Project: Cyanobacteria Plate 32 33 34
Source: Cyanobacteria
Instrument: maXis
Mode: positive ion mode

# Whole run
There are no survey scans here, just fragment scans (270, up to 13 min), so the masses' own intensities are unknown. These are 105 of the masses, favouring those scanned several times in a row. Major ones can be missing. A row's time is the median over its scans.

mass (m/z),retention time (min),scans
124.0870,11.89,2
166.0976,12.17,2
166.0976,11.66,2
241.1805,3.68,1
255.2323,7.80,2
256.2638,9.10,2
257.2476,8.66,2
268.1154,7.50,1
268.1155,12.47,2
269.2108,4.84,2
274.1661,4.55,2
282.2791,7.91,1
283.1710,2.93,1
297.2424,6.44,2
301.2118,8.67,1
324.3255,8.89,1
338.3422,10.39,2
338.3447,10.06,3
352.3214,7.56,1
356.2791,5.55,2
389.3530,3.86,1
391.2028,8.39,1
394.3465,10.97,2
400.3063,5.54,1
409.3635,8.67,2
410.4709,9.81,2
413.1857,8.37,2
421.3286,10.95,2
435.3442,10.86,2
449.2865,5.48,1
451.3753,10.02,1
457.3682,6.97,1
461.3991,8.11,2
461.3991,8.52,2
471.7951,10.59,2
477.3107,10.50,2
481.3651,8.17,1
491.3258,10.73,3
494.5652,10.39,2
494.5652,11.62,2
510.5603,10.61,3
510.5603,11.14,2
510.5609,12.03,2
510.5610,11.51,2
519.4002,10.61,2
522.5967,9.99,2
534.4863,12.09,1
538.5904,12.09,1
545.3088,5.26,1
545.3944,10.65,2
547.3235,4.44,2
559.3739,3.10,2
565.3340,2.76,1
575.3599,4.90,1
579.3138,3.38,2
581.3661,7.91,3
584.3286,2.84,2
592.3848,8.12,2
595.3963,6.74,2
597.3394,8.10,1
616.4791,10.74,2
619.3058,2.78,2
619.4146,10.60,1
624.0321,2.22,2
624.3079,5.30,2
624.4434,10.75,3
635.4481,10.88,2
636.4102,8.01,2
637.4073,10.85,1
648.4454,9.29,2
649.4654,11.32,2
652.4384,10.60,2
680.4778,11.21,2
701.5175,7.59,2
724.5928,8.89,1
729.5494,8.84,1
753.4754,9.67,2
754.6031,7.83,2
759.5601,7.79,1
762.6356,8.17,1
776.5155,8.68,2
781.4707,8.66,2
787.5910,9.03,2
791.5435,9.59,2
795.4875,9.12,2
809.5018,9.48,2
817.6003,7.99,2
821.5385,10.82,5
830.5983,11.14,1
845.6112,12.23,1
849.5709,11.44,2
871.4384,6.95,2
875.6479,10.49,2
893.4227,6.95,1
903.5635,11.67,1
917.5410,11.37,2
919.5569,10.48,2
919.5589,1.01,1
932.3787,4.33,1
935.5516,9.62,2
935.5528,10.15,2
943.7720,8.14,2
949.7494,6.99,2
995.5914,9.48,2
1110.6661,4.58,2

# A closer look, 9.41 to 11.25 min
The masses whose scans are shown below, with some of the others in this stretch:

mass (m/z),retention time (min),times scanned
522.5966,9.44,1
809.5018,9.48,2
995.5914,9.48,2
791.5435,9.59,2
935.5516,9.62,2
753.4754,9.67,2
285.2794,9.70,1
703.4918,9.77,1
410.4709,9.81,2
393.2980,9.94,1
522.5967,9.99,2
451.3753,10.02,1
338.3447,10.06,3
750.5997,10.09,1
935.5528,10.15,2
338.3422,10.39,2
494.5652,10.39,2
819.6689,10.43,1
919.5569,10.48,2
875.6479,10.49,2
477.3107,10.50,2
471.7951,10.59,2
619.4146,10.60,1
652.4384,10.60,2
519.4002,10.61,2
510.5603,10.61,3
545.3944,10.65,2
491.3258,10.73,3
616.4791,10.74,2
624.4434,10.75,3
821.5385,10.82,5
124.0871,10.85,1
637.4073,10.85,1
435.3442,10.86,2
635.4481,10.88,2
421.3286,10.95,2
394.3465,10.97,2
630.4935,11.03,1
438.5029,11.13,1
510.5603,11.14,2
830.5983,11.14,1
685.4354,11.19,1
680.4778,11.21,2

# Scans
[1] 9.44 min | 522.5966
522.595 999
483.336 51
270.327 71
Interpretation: The ion is C36H76N+. A better scan would help confirm this.

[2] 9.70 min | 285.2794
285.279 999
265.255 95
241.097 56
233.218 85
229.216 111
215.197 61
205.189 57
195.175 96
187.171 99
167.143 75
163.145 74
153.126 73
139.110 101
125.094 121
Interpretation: The ion is C18H37O2+. A better scan would help confirm this.

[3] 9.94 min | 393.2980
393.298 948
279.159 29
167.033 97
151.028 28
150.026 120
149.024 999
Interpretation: Ion C22H42NaO4+, likely [M+Na]+ of C22H42O4; structure open.

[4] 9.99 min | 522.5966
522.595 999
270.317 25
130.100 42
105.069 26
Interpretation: Best ion formula, uncertain: C36H76N+.

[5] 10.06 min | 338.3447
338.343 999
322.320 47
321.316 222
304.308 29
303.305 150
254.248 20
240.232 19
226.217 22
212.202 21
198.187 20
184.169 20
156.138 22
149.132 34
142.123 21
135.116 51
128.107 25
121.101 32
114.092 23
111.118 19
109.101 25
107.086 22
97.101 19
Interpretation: Lipid FA 22:1 amide (C22H43NO, [M+H]+); chains and positions are not fixed. Confidence 0.96.
Assigned peaks:
97.101: C7H13+
107.086: C8H11+
109.101: C8H13+
111.118: C8H15+
114.092: C6H12NO+
121.101: C9H13+
128.107: C7H14NO+
135.116: C10H15+
142.123: C8H16NO+
149.132: C11H17+
156.138: C9H18NO+
184.169: C11H22NO+
212.202: C13H26NO+
226.217: C14H28NO+
240.232: C15H30NO+ (loss of C7H14)
254.248: C16H32NO+ (loss of C6H12)
303.305: C22H39+ (loss of H2O + NH3)
321.316: C22H41O+ (loss of NH3)
338.343: C22H44NO+ (precursor)

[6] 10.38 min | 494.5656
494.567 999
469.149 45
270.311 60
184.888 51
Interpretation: Best ion formula, uncertain: C34H72N+.

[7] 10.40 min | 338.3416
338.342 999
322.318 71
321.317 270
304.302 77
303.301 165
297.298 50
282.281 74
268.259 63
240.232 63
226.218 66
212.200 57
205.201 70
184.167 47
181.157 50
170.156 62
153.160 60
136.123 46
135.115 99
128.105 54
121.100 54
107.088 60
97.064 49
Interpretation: Likely the lipid FA 22:1 amide (C22H43NO, [M+H]+).

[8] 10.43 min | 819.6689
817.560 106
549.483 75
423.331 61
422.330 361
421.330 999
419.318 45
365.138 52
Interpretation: Best ion formula, uncertain: C48H92NaO8+. Confidence 0.73.
Assigned peaks:
419.318: C26H43O4+
549.483: C33H66NaO4+

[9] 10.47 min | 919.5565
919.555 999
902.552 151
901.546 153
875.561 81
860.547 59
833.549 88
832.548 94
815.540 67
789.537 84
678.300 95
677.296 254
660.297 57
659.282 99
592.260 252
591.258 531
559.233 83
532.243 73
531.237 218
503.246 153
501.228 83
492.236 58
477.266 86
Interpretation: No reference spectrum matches. No confident formula. Mass differences fit H2O to 901.546, CO2 to 875.561.

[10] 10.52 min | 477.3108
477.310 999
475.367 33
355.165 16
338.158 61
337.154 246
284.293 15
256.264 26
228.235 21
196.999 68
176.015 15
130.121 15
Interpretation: Ion C26H47NaO4P+, likely [M+Na]+ of C26H47O4P; structure open. Confidence 0.95.
Structure candidates for C26H47O4P [M+Na]+, most likely first:
didecyl phenyl phosphate, CCCCCCCCCCOP(=O)(OCCCCCCCCCC)Oc1ccccc1 (0.17)
bis(8-methylnonyl) phenyl phosphate, CC(C)CCCCCCCOP(=O)(OCCCCCCCC(C)C)Oc1ccccc1 (0.16)
(4-hydroxyphenyl) bis(8-methylnonyl) phosphite, CC(C)CCCCCCCOP(OCCCCCCCC(C)C)Oc1ccc(O)cc1 (0.03)
none of these (0.64)
Assigned peaks:
337.154: C16H27NaO4P+
477.310: C26H47NaO4P+ (precursor)

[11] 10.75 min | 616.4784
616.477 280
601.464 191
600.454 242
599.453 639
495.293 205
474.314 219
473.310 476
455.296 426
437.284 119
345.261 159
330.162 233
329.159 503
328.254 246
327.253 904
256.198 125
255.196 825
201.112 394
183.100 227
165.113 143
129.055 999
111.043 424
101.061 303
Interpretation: Ion C34H66NO8+, likely [M+NH4]+ of C34H62O8; structure open. Confidence 0.98. Likely class: Fatty Acyls.
Assigned peaks:
101.061: C5H9O2+
129.055: C6H9O3+
165.113: C7H17O4+
183.100: C10H15O3+
201.112: C10H17O4+
255.196: C15H27O3+
327.253: C19H35O4+
329.159: C16H25O7+
473.310: C25H45O8+
599.453: C34H63O8+ (loss of NH3)
616.477: C34H66NO8+ (precursor)

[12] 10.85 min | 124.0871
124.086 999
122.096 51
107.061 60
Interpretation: Ion C6H10N3+, likely [M+H]+ of C6H9N3; structure open. A better scan would help confirm this. Confidence 0.91.
Structure candidates for C6H9N3 [M+H]+, most likely first:
benzene-1,3,5-triamine, Nc1cc(N)cc(N)c1 (0.27)
benzene-1,2,4-triamine, Nc1ccc(N)c(N)c1 (0.09)
benzene-1,2,3-triamine, Nc1cccc(N)c1N (0.04)
2-amino-4,6-dimethylpyrimidine, Cc1cc(C)nc(N)n1 (0.04)
none of these (0.56)
Assigned peaks:
107.061: C6H7N2+ (loss of NH3)
124.086: C6H10N3+ (precursor)

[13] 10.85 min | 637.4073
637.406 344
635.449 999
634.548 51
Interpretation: Best ion formula, uncertain: C34H62KO8+. Another ion of the same compound would help confirm this. Much of the strong signal is not assigned to this ion.

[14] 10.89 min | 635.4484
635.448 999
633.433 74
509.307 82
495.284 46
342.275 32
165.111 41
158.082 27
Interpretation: Ion C35H64NaO8+, likely [M+Na]+ of C35H64O8; structure open. A better scan would help confirm this. Confidence 0.76.
Assigned peaks:
165.111: C7H17O4+
509.307: C26H46NaO8+
635.448: C35H64NaO8+ (precursor)

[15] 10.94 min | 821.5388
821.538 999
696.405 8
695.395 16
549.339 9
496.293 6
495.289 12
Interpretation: Best ion formula, uncertain: C46H77O12+. Another ion of the same compound would help confirm this.

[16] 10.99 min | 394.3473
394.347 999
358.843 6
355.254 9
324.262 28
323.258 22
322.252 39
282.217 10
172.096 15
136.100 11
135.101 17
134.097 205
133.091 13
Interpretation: [M+H]+ of C28H43N; best candidate, uncertain: DODPA, CC(C)(C)CC(C)(C)c1ccc(Nc2ccc(C(C)(C)CC(C)(C)C)cc2)cc1. Confidence 0.55. Likely class: Benzene and substituted derivatives. A better scan would help confirm this.
Structure candidates for C28H43N [M+H]+, most likely first:
DODPA, CC(C)(C)CC(C)(C)c1ccc(Nc2ccc(C(C)(C)CC(C)(C)C)cc2)cc1 (0.55)
CCC(C)CC(C)(C)c1ccc(Nc2ccc(C(C)(C)CC(C)(C)C)cc2)cc1 (0.13)
CC(C)CCC(C)(C)c1ccc(Nc2ccc(C(C)(C)CC(C)(C)C)cc2)cc1 (0.03)
none of these (0.29)
Assigned peaks:
134.097: C9H12N+
322.252: C23H32N+ (loss of C5H12)
394.347: C28H44N+ (precursor)

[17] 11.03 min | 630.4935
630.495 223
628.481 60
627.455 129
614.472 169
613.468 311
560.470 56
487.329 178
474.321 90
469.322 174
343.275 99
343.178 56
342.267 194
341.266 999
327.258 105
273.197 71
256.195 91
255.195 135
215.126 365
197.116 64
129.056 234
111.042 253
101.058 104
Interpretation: Ion C35H68NO8+, likely [M+NH4]+ of C35H64O8; structure open. Confidence 0.91.
Assigned peaks:
129.056: C6H9O3+
197.116: C11H17O3+
255.195: C15H27O3+
341.266: C20H37O4+
487.329: C26H47O8+
613.468: C35H65O8+ (loss of NH3)
630.495: C35H68NO8+ (precursor)

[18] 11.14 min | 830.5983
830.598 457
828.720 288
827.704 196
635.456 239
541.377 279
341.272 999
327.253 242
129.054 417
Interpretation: Best ion formula, uncertain: C45H84NO12+. A better scan would help confirm this. Confidence 0.70.
Assigned peaks:
129.054: C6H9O3+
327.253: C19H35O4+
341.272: C23H35NO+•
830.598: C45H84NO12+ (precursor)

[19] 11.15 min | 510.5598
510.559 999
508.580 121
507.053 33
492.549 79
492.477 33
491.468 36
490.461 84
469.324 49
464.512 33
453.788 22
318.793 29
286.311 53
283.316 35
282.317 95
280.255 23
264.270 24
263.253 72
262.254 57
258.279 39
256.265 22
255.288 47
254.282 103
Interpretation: Best ion formula, uncertain: C34H72NO+. A better scan would help confirm this.

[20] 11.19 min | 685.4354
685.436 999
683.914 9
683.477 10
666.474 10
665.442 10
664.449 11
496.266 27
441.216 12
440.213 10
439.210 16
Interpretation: Best ion formula, uncertain: C42H63NaO4P+. Another ion of the same compound would help confirm this.

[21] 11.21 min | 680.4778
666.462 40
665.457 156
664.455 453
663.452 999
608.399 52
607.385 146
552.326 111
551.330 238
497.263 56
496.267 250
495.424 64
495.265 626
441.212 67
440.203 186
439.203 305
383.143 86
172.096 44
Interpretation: [M+NH4]+ of C42H63O4P, probably Tris(2,4-di-tert-butylphenyl)phosphate, CC(C)(C)c1ccc(OP(=O)(Oc2ccc(C(C)(C)C)cc2C(C)(C)C)Oc2ccc(C(C)(C)C)cc2C(C)(C)C)c(C(C)(C)C)c1. Confidence 0.78.
Structure candidates for C42H63O4P [M+NH4]+, most likely first:
Tris(2,4-di-tert-butylphenyl)phosphate, CC(C)(C)c1ccc(OP(=O)(Oc2ccc(C(C)(C)C)cc2C(C)(C)C)Oc2ccc(C(C)(C)C)cc2C(C)(C)C)c(C(C)(C)C)c1 (0.78)
none of these (0.22)
Assigned peaks:
439.203: C26H32O4P+
495.265: C30H40O4P+
551.330: C34H48O4P+
552.326: C33H47NO4P+
663.452: C42H64O4P+ (loss of NH3)

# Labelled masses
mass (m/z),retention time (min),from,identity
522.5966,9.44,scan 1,probably C36H76N+
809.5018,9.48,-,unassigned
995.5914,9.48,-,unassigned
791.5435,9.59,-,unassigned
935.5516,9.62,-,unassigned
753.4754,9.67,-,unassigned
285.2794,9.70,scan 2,probably C18H37O2+
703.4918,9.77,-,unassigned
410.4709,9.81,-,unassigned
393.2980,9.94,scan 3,probably C22H42O4 [M+Na]+
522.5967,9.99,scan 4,tentatively C36H76N+
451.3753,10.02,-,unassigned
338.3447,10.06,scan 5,"FA 22:1 amide, C22H43NO [M+H]+, usually a lab contaminant"
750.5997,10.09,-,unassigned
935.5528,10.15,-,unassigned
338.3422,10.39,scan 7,"likely FA 22:1 amide, C22H43NO [M+H]+, usually a lab contaminant"
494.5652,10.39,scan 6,tentatively C34H72N+
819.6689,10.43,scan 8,tentatively C48H92NaO8+
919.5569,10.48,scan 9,unassigned
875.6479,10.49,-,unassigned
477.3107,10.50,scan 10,probably C26H47O4P [M+Na]+
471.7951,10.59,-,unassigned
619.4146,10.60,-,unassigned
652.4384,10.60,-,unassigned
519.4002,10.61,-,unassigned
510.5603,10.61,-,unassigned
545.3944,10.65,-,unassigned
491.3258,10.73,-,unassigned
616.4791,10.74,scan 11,probably C34H62O8 [M+NH4]+
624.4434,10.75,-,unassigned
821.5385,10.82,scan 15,tentatively C46H77O12+
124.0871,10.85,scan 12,probably C6H9N3 [M+H]+
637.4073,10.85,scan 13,tentatively C34H62KO8+ (the spectrum may be mixed)
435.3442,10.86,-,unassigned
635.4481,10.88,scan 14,probably C35H64O8 [M+Na]+
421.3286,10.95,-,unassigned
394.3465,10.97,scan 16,"tentatively DODPA, C28H43N [M+H]+, usually a lab contaminant"
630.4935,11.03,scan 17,probably C35H64O8 [M+NH4]+
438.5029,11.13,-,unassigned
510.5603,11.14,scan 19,tentatively C34H72NO+
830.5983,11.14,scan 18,tentatively C45H84NO12+
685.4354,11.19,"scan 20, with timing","probably [M+Na]+ of the molecule that gives 680.4778 (likely Tris(2,4-di-tert-butylphenyl)phosphate), usually a lab contaminant"
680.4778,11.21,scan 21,"likely Tris(2,4-di-tert-butylphenyl)phosphate, C42H63O4P [M+NH4]+, usually a lab contaminant"

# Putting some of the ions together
- At 11.21 min, 2 masses probably come from one molecule, likely Tris(2,4-di-tert-butylphenyl)phosphate (C42H63O4P), usually a lab contaminant: 680.4778 [M+NH4]+ and 685.4354 [M+Na]+.